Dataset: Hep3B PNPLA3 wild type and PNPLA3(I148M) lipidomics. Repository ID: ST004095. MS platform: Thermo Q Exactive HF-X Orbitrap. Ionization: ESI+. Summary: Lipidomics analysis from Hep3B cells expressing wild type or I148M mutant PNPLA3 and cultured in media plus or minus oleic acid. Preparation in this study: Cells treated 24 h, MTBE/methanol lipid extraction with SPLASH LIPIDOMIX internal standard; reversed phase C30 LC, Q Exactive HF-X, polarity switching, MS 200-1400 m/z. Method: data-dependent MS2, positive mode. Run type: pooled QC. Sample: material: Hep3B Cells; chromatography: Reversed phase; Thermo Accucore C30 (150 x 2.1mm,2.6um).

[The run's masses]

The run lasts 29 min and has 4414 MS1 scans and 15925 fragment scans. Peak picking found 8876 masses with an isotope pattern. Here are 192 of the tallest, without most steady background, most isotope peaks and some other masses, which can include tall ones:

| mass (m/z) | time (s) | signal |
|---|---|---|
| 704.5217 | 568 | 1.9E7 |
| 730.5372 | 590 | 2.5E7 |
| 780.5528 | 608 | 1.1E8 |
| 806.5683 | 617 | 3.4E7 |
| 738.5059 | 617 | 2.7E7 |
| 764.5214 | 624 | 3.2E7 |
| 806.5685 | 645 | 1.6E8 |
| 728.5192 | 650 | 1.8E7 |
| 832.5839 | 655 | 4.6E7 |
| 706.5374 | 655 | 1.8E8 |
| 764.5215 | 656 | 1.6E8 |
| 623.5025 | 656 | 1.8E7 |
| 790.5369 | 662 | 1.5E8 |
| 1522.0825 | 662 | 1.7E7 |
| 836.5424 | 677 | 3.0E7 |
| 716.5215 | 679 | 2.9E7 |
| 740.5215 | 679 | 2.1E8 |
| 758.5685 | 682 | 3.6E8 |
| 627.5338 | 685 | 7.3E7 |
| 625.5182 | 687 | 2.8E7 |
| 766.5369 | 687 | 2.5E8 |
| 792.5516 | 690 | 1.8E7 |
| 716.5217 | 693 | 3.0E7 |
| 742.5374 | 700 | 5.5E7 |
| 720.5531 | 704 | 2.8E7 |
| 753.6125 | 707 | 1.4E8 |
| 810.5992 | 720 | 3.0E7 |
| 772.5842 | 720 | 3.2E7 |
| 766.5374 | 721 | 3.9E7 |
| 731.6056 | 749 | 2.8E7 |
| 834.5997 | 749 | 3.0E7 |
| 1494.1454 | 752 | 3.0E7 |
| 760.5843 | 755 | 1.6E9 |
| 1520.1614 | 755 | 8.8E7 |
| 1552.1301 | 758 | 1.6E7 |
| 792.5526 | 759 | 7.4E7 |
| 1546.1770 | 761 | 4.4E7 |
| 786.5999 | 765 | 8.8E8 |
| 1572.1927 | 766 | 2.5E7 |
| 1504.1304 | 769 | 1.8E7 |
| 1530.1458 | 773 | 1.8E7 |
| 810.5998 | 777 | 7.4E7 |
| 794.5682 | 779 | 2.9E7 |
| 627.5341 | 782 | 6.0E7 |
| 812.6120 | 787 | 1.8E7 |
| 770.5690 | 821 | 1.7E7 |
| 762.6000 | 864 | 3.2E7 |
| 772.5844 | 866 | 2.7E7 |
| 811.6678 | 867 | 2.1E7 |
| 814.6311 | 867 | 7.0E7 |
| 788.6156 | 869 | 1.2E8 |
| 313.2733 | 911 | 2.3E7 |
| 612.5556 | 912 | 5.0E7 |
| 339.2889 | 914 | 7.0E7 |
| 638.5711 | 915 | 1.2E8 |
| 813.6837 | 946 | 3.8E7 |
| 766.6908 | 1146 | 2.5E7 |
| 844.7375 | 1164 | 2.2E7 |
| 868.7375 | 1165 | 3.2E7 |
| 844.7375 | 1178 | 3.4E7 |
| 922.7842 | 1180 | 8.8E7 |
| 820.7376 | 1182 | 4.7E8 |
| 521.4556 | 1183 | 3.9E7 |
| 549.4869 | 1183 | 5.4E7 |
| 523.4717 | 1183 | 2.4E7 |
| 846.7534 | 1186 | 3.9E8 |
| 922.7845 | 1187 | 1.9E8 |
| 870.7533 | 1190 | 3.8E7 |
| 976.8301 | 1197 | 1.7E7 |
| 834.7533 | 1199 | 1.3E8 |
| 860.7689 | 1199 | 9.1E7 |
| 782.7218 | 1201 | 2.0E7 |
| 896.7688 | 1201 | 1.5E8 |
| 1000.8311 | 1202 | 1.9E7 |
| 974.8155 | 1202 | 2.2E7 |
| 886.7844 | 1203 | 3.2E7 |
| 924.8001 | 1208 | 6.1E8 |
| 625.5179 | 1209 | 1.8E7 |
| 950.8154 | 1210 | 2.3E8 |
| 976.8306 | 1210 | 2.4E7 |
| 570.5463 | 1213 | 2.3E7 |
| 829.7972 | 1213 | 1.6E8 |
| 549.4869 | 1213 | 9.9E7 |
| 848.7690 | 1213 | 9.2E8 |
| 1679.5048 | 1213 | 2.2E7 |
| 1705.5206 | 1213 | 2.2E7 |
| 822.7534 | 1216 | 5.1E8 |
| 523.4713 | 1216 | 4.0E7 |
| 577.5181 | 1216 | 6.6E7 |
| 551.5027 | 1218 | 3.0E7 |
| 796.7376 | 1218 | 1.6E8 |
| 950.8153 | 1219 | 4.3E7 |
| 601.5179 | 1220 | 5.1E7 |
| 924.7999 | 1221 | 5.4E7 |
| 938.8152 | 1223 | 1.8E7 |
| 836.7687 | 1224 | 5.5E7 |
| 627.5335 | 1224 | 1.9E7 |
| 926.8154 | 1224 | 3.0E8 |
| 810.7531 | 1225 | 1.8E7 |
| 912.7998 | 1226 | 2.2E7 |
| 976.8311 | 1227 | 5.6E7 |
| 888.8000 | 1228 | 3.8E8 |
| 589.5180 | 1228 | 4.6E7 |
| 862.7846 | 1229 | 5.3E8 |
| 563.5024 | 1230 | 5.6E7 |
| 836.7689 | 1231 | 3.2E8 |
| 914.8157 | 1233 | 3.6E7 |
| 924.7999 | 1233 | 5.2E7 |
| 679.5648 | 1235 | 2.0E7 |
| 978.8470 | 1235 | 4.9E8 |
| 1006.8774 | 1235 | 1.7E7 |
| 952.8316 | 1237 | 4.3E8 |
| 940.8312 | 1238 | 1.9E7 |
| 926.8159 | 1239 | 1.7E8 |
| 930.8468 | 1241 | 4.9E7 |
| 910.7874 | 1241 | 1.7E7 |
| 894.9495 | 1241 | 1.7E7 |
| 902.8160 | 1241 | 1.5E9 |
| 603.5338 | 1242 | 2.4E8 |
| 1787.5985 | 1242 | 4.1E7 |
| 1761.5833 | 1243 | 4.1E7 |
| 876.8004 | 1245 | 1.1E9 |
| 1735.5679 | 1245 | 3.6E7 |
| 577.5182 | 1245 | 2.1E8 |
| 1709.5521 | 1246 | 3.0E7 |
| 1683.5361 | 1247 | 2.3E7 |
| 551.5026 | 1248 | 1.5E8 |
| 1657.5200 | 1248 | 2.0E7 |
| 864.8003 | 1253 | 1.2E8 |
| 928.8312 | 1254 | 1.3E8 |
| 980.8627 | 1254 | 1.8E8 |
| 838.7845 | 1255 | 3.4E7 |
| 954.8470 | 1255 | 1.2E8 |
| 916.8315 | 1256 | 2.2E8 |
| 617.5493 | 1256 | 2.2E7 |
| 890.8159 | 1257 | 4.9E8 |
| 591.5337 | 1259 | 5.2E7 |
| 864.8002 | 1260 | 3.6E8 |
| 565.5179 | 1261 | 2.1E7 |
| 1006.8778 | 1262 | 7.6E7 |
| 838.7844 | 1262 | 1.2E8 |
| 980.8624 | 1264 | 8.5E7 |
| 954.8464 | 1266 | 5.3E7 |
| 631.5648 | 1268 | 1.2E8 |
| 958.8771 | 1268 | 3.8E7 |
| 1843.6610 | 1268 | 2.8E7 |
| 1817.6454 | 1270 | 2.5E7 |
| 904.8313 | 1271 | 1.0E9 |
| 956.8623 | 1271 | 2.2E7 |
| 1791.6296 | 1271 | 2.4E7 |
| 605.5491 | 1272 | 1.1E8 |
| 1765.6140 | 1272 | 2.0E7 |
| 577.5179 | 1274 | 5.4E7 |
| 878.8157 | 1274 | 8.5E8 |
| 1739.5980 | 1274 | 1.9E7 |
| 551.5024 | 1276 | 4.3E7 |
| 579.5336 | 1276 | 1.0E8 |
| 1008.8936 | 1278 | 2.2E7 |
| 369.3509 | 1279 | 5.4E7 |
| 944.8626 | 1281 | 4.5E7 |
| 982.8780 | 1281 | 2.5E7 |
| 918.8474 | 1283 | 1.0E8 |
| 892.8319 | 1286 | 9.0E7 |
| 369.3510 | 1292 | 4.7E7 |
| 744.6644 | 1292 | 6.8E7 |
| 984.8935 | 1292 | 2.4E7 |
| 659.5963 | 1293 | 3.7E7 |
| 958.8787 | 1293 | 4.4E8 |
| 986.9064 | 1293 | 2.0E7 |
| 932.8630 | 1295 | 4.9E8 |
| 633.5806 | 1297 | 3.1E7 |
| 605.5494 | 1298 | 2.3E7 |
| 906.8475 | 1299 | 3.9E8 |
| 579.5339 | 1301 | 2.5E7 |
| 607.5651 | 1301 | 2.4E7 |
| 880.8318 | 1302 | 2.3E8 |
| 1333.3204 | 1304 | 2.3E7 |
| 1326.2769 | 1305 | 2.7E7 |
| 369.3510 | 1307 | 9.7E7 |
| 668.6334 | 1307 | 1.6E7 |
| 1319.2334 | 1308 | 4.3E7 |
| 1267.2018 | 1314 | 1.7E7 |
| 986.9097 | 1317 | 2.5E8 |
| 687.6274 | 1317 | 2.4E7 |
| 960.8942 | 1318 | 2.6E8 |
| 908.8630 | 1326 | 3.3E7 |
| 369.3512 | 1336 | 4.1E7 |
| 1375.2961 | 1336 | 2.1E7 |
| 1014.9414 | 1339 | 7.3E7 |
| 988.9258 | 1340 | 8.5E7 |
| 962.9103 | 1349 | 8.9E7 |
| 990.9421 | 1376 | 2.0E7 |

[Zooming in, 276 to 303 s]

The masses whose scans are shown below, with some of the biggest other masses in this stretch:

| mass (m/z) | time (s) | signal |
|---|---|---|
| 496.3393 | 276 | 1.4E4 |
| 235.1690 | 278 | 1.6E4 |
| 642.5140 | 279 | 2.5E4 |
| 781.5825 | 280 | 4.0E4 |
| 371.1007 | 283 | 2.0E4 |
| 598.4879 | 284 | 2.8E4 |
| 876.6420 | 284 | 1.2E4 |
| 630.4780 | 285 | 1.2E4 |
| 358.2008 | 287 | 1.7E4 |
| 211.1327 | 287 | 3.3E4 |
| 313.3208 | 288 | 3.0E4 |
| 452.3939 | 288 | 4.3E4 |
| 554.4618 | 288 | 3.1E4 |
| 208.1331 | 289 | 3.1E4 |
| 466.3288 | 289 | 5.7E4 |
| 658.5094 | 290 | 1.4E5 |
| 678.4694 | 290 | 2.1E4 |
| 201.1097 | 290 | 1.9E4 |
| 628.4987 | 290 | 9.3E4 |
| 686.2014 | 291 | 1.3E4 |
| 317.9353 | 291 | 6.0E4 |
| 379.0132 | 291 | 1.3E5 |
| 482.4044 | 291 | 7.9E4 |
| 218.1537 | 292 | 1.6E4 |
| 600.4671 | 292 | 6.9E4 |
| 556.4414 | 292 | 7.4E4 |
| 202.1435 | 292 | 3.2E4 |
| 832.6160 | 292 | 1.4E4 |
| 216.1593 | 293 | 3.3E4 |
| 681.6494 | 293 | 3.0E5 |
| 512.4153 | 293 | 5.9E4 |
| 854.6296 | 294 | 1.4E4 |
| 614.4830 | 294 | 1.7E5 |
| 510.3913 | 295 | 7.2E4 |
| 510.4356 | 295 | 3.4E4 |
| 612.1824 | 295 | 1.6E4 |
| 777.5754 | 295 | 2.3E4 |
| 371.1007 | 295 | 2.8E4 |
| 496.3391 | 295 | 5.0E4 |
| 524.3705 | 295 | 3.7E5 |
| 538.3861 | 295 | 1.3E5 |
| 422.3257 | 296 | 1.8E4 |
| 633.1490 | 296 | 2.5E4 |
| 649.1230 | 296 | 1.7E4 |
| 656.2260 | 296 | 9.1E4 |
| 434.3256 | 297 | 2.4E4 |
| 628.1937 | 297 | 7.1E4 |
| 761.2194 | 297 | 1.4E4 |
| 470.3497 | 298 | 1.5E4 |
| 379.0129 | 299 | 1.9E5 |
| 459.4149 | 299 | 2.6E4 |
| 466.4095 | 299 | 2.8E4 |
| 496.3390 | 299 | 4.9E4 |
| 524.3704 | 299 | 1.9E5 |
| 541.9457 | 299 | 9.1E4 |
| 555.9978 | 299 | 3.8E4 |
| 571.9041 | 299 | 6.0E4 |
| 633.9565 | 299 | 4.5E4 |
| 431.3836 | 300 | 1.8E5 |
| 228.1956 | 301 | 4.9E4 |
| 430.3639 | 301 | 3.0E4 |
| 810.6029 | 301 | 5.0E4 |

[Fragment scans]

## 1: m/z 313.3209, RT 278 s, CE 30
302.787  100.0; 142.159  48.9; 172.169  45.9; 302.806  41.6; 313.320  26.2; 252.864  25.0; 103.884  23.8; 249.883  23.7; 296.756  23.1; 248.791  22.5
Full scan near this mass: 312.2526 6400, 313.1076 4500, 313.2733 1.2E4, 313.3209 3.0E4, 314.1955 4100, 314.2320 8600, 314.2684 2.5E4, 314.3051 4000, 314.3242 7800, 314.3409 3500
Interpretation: Best ion formula, uncertain: C19H41N2O+. The call may need more than this one scan. Some main peaks are unassigned, so the spectrum may be mixed.

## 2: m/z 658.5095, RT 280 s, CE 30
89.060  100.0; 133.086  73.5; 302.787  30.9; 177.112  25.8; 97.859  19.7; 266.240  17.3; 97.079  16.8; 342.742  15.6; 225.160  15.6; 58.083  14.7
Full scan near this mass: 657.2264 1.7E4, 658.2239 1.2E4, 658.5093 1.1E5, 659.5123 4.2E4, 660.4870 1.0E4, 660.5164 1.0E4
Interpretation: Best ion formula, uncertain: C33H72NO11+. The call may need more than this one scan. Estimated probability 0.80.
Candidates for C33H68O11 [M+NH4]+, with the chance of each:
- C13-Alcohol-10-ethoxylate, CCCCCCCCCCCCCOCCOCCOCCOCCOCCOCCOCCOCCOCCOCCO 0.16
- something else 0.84

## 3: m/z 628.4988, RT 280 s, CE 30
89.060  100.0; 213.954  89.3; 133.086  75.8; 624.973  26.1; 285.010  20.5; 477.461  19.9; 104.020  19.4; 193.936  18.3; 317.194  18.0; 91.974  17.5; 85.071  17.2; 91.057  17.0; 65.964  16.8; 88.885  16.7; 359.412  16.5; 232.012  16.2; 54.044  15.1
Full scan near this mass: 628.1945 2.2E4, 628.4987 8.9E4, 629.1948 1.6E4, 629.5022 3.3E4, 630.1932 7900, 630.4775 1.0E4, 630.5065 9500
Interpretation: Fragments: 133.086 C6H13O3+, 89.060 C4H9O2+. Best ion formula, uncertain: C32H70NO10+.

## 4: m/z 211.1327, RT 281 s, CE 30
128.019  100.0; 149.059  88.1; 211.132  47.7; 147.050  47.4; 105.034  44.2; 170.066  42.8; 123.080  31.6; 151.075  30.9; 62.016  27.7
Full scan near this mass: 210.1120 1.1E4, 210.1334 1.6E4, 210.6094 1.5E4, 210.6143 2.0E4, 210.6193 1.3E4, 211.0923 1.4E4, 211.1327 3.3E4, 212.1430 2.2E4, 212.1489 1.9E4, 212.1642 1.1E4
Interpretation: Assigned ions: 151.075 C9H11O2+, 149.059 C9H9O2+, 123.080 C8H11O+, 105.034 C7H5O+. Best ion formula, uncertain: C12H19O3+. Estimated probability 0.58.

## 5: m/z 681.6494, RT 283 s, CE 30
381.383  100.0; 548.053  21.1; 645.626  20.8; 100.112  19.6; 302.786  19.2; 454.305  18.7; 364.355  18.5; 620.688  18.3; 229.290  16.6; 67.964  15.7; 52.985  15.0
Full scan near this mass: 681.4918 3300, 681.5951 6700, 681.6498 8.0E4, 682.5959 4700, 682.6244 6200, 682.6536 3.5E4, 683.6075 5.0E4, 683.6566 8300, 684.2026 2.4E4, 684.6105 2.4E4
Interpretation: Best ion formula, uncertain: C42H85N2O4+.

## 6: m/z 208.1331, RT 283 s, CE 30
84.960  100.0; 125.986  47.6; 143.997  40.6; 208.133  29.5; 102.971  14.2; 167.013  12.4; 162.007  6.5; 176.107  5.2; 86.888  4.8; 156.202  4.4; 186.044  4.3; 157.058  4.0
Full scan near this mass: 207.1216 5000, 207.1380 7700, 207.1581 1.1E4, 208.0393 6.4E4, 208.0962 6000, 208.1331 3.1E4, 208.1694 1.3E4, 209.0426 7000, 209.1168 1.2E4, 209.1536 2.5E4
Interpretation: Best ion formula, uncertain: C12H18NO2+. The call may need more than this one scan. Some main peaks are unassigned, so the spectrum may be mixed. The spectrum may be mixed.

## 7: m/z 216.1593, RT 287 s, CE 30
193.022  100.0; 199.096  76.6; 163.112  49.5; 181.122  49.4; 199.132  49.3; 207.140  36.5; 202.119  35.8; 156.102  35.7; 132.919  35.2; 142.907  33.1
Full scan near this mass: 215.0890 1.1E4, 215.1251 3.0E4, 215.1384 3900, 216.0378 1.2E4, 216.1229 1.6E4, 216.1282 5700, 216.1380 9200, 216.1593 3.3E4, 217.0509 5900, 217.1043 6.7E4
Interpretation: Neutral losses: H2O + NH3 to 181.122. Best ion formula, uncertain: C11H22NO3+. The call may need more than this one scan. The spectrum may be mixed.

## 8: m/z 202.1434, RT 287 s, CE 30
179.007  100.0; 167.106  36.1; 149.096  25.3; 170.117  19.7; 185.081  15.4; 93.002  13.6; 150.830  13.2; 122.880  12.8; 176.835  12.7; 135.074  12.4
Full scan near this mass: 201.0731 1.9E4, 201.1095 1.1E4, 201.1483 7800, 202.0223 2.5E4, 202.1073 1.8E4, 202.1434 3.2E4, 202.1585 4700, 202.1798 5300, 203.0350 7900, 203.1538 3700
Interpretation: Neutral losses: H2O + NH3 to 167.106. Best ion formula, uncertain: C10H20NO3+. The call may need more than this one scan. Some main peaks are unassigned, so the spectrum may be mixed. The spectrum may be mixed.

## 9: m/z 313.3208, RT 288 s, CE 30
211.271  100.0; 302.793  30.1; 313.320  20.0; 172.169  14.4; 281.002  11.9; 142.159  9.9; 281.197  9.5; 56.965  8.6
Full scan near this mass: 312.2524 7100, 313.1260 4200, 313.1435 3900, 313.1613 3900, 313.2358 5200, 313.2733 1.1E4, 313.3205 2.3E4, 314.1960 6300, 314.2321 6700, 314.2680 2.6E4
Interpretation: Best ion formula, uncertain: C19H41N2O+. The call may need more than this one scan. Some main peaks are unassigned, so the spectrum may be mixed. The spectrum may be mixed.

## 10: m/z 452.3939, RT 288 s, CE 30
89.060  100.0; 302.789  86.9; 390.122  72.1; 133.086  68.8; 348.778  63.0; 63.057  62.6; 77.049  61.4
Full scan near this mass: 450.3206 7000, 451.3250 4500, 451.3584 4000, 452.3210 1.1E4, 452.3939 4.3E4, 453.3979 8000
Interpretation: Best ion formula, uncertain: C24H54NO6+. Some main peaks are unassigned, so the spectrum may be mixed.

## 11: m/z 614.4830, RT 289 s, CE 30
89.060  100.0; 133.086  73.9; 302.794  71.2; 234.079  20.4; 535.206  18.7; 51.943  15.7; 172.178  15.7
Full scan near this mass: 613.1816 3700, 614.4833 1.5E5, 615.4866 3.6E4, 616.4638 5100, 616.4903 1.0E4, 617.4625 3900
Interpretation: Assigned product ions: 133.086 C6H13O3+, 89.060 C4H9O2+. Best ion formula, uncertain: C31H68NO10+. Estimated probability 0.69.
Candidates for C31H64O10 [M+NH4]+, with the chance of each:
- CCCCCCCCCCCCCOCCOCCOCCOCCOCCOCCOCCOCCOCCO 0.16
- something else 0.84

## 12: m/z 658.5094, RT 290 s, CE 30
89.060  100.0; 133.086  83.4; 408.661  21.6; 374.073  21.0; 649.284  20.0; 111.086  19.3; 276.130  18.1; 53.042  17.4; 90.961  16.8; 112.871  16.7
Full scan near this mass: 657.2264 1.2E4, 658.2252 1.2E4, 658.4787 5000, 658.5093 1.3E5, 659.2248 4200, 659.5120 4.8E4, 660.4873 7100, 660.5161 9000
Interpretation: Assigned ions: 133.086 C6H13O3+, 89.060 C4H9O2+. Best ion formula, uncertain: C33H72NO11+. Estimated probability 0.69.
Candidates for C33H68O11 [M+NH4]+, with the chance of each:
- C13-Alcohol-10-ethoxylate, CCCCCCCCCCCCCOCCOCCOCCOCCOCCOCCOCCOCCOCCOCCO 0.22
- something else 0.78

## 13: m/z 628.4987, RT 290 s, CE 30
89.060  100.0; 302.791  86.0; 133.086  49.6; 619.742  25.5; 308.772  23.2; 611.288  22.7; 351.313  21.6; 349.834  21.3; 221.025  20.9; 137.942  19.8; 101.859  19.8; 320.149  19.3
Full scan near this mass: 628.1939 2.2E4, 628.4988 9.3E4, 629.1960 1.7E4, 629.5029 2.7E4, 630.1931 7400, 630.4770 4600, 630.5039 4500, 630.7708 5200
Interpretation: Fragment formulas: 133.086 C6H13O3+, 89.060 C4H9O2+. Likely formula C32H66O10 ([M+NH4]+, ion C32H70NO10+). Some main peaks are unassigned, so the spectrum may be mixed.

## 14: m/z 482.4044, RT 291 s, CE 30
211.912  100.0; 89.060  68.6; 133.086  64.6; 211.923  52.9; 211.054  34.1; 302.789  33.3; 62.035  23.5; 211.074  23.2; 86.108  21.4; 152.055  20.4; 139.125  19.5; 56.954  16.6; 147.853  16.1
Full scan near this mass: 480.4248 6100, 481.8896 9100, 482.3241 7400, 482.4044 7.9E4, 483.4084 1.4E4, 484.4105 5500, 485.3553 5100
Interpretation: No confident match or formula.

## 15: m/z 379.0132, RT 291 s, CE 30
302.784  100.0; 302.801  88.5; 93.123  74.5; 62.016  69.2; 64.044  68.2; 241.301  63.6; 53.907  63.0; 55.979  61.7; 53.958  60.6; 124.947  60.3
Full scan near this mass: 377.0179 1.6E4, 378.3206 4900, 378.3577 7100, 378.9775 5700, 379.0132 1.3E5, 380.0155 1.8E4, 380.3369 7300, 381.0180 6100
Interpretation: Reads as inorganic or metal-containing ion. Estimated probability 0.65.

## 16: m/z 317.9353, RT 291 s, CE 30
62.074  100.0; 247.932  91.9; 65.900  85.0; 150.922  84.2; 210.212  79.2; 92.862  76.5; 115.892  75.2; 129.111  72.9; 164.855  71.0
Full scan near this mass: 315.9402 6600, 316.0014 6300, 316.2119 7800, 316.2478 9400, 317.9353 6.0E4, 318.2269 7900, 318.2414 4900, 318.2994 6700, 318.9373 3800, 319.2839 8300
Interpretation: Reads as inorganic or metal-containing ion. Estimated probability 0.65.

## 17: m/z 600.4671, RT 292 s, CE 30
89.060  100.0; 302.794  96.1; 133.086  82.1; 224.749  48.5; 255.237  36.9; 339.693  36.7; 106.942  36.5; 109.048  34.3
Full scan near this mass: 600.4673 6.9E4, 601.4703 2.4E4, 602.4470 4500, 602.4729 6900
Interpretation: Fragments: 133.086 C6H13O3+, 89.060 C4H9O2+. Tentatively Polidocanol, CCCCCCCCCCCCOCCOCCOCCOCCOCCOCCOCCOCCOCCO or a related isomer (C30H62O10, [M+NH4]+). Some main peaks are unassigned, so the spectrum may be mixed.

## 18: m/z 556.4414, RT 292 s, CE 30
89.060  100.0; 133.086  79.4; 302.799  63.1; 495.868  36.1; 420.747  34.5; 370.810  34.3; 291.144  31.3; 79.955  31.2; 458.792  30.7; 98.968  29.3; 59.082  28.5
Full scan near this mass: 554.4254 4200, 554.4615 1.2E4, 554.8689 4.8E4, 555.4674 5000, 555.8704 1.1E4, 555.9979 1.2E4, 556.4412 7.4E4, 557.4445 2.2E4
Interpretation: Fragments: 291.144 C13H23O7+, 133.086 C6H13O3+, 89.060 C4H9O2+. Likely formula C28H58O9 ([M+NH4]+, ion C28H62NO9+). Some main peaks are unassigned, so the spectrum may be mixed.

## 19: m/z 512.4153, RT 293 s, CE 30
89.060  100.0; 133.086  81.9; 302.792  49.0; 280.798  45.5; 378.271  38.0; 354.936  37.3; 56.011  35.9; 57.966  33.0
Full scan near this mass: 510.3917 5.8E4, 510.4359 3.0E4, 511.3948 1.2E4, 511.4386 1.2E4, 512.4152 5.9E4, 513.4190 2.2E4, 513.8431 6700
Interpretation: Peaks explained: 133.086 C6H13O3+, 89.060 C4H9O2+. Best ion formula, uncertain: C26H58NO8+. Some main peaks are unassigned, so the spectrum may be mixed.

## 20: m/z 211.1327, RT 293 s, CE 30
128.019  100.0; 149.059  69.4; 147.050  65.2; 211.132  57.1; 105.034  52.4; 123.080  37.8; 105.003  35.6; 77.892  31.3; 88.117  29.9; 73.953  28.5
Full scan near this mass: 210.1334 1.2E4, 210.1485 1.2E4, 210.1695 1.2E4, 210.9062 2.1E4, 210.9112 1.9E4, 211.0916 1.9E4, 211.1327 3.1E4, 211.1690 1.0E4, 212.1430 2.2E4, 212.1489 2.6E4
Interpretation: Peaks explained: 149.059 C9H9O2+, 123.080 C8H11O+, 105.034 C7H5O+. Best ion formula, uncertain: C12H19O3+. Some main peaks are unassigned, so the spectrum may be mixed. The spectrum may be mixed.

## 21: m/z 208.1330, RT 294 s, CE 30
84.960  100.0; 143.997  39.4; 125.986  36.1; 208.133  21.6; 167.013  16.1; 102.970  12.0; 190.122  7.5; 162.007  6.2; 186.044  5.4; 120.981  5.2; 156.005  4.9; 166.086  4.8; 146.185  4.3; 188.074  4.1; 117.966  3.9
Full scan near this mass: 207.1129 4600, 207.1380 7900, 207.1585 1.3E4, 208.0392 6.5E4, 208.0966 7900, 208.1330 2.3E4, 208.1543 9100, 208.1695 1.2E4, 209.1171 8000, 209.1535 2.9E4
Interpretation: Best ion formula, uncertain: C12H18NO2+. The call may need more than this one scan. Some main peaks are unassigned, so the spectrum may be mixed. The spectrum may be mixed.

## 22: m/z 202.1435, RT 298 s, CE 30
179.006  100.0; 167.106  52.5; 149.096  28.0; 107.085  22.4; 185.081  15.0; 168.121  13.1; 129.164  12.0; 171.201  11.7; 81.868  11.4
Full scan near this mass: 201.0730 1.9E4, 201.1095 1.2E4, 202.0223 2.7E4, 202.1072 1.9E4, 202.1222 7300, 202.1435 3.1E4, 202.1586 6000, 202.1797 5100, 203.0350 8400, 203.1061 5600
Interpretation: Neutral losses: H2O + NH3 to 167.106. Peaks explained: 167.106 C10H15O2+, 149.096 C10H13O+. Likely formula C10H16O3 ([M+NH4]+, ion C10H20NO3+). The spectrum may be mixed.

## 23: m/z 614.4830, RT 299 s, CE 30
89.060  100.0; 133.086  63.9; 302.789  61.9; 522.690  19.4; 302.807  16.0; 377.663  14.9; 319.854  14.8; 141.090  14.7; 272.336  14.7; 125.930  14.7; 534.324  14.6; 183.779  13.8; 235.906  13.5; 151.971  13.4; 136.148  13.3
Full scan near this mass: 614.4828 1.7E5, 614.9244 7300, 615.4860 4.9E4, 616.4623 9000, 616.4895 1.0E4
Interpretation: Assigned ions: 133.086 C6H13O3+, 89.060 C4H9O2+. Best ion formula, uncertain: C31H68NO10+. Some main peaks are unassigned, so the spectrum may be mixed.

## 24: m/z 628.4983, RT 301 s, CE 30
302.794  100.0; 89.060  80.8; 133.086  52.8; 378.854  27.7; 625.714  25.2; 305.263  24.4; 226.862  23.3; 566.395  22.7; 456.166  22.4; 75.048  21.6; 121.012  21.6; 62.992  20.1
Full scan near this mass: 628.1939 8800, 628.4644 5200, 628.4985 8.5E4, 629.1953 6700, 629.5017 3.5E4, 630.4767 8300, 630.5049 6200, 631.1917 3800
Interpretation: Best ion formula, uncertain: C32H70NO10+. This scan alone may not settle the call. Some main peaks are unassigned, so the spectrum may be mixed.

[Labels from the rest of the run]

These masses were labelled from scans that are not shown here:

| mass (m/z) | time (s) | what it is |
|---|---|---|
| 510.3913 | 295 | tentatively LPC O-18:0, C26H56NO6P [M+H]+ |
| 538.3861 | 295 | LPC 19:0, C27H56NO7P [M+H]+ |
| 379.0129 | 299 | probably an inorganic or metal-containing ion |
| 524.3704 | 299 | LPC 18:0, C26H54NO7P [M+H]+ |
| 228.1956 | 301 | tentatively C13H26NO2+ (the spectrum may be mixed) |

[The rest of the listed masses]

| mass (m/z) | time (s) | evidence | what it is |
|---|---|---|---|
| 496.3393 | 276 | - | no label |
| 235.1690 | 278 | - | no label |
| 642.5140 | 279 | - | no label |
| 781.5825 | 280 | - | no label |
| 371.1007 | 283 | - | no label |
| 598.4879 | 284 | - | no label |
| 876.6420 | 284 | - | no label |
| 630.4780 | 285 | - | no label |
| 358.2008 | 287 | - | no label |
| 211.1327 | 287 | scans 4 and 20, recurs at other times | tentatively C12H19O3+ (perhaps background, or a peak's tail) |
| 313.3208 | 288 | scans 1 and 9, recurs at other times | tentatively C19H41N2O+ (the spectrum may be mixed) (perhaps background, or a peak's tail) |
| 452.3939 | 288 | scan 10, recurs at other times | tentatively C24H54NO6+ (the spectrum may be mixed) (perhaps background, or a peak's tail) |
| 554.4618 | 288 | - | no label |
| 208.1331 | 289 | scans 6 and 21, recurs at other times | tentatively C12H18NO2+ (the spectrum may be mixed) (perhaps background, or a peak's tail) |
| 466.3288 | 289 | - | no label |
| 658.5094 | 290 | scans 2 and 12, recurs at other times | tentatively C33H72NO11+ (perhaps background, or a peak's tail) |
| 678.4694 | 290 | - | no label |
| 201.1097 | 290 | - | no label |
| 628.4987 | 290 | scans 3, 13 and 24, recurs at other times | probably C32H66O10 [M+NH4]+ (the spectrum may be mixed) (perhaps background, or a peak's tail) |
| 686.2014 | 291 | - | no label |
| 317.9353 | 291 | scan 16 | probably an inorganic or metal-containing ion |
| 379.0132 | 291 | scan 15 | probably an inorganic or metal-containing ion |
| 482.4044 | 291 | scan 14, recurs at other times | no label (perhaps background, or a peak's tail) |
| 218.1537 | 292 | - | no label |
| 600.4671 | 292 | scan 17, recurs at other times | tentatively Polidocanol or an isomer, C30H62O10 [M+NH4]+ (the spectrum may be mixed), usually a lab contaminant (perhaps background, or a peak's tail) |
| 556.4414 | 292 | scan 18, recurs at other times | probably C28H58O9 [M+NH4]+ (the spectrum may be mixed) (perhaps background, or a peak's tail) |
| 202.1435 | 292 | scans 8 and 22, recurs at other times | probably C10H16O3 [M+NH4]+ (the spectrum may be mixed) (perhaps background, or a peak's tail) |
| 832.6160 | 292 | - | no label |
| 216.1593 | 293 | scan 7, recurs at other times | tentatively C11H22NO3+ (the spectrum may be mixed) (perhaps background, or a peak's tail) |
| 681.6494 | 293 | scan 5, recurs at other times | tentatively C42H85N2O4+ (perhaps background, or a peak's tail) |
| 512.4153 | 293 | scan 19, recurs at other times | tentatively C26H58NO8+ (the spectrum may be mixed) (perhaps background, or a peak's tail) |
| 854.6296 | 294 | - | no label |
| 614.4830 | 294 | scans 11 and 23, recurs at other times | tentatively C31H68NO10+ (perhaps background, or a peak's tail) |
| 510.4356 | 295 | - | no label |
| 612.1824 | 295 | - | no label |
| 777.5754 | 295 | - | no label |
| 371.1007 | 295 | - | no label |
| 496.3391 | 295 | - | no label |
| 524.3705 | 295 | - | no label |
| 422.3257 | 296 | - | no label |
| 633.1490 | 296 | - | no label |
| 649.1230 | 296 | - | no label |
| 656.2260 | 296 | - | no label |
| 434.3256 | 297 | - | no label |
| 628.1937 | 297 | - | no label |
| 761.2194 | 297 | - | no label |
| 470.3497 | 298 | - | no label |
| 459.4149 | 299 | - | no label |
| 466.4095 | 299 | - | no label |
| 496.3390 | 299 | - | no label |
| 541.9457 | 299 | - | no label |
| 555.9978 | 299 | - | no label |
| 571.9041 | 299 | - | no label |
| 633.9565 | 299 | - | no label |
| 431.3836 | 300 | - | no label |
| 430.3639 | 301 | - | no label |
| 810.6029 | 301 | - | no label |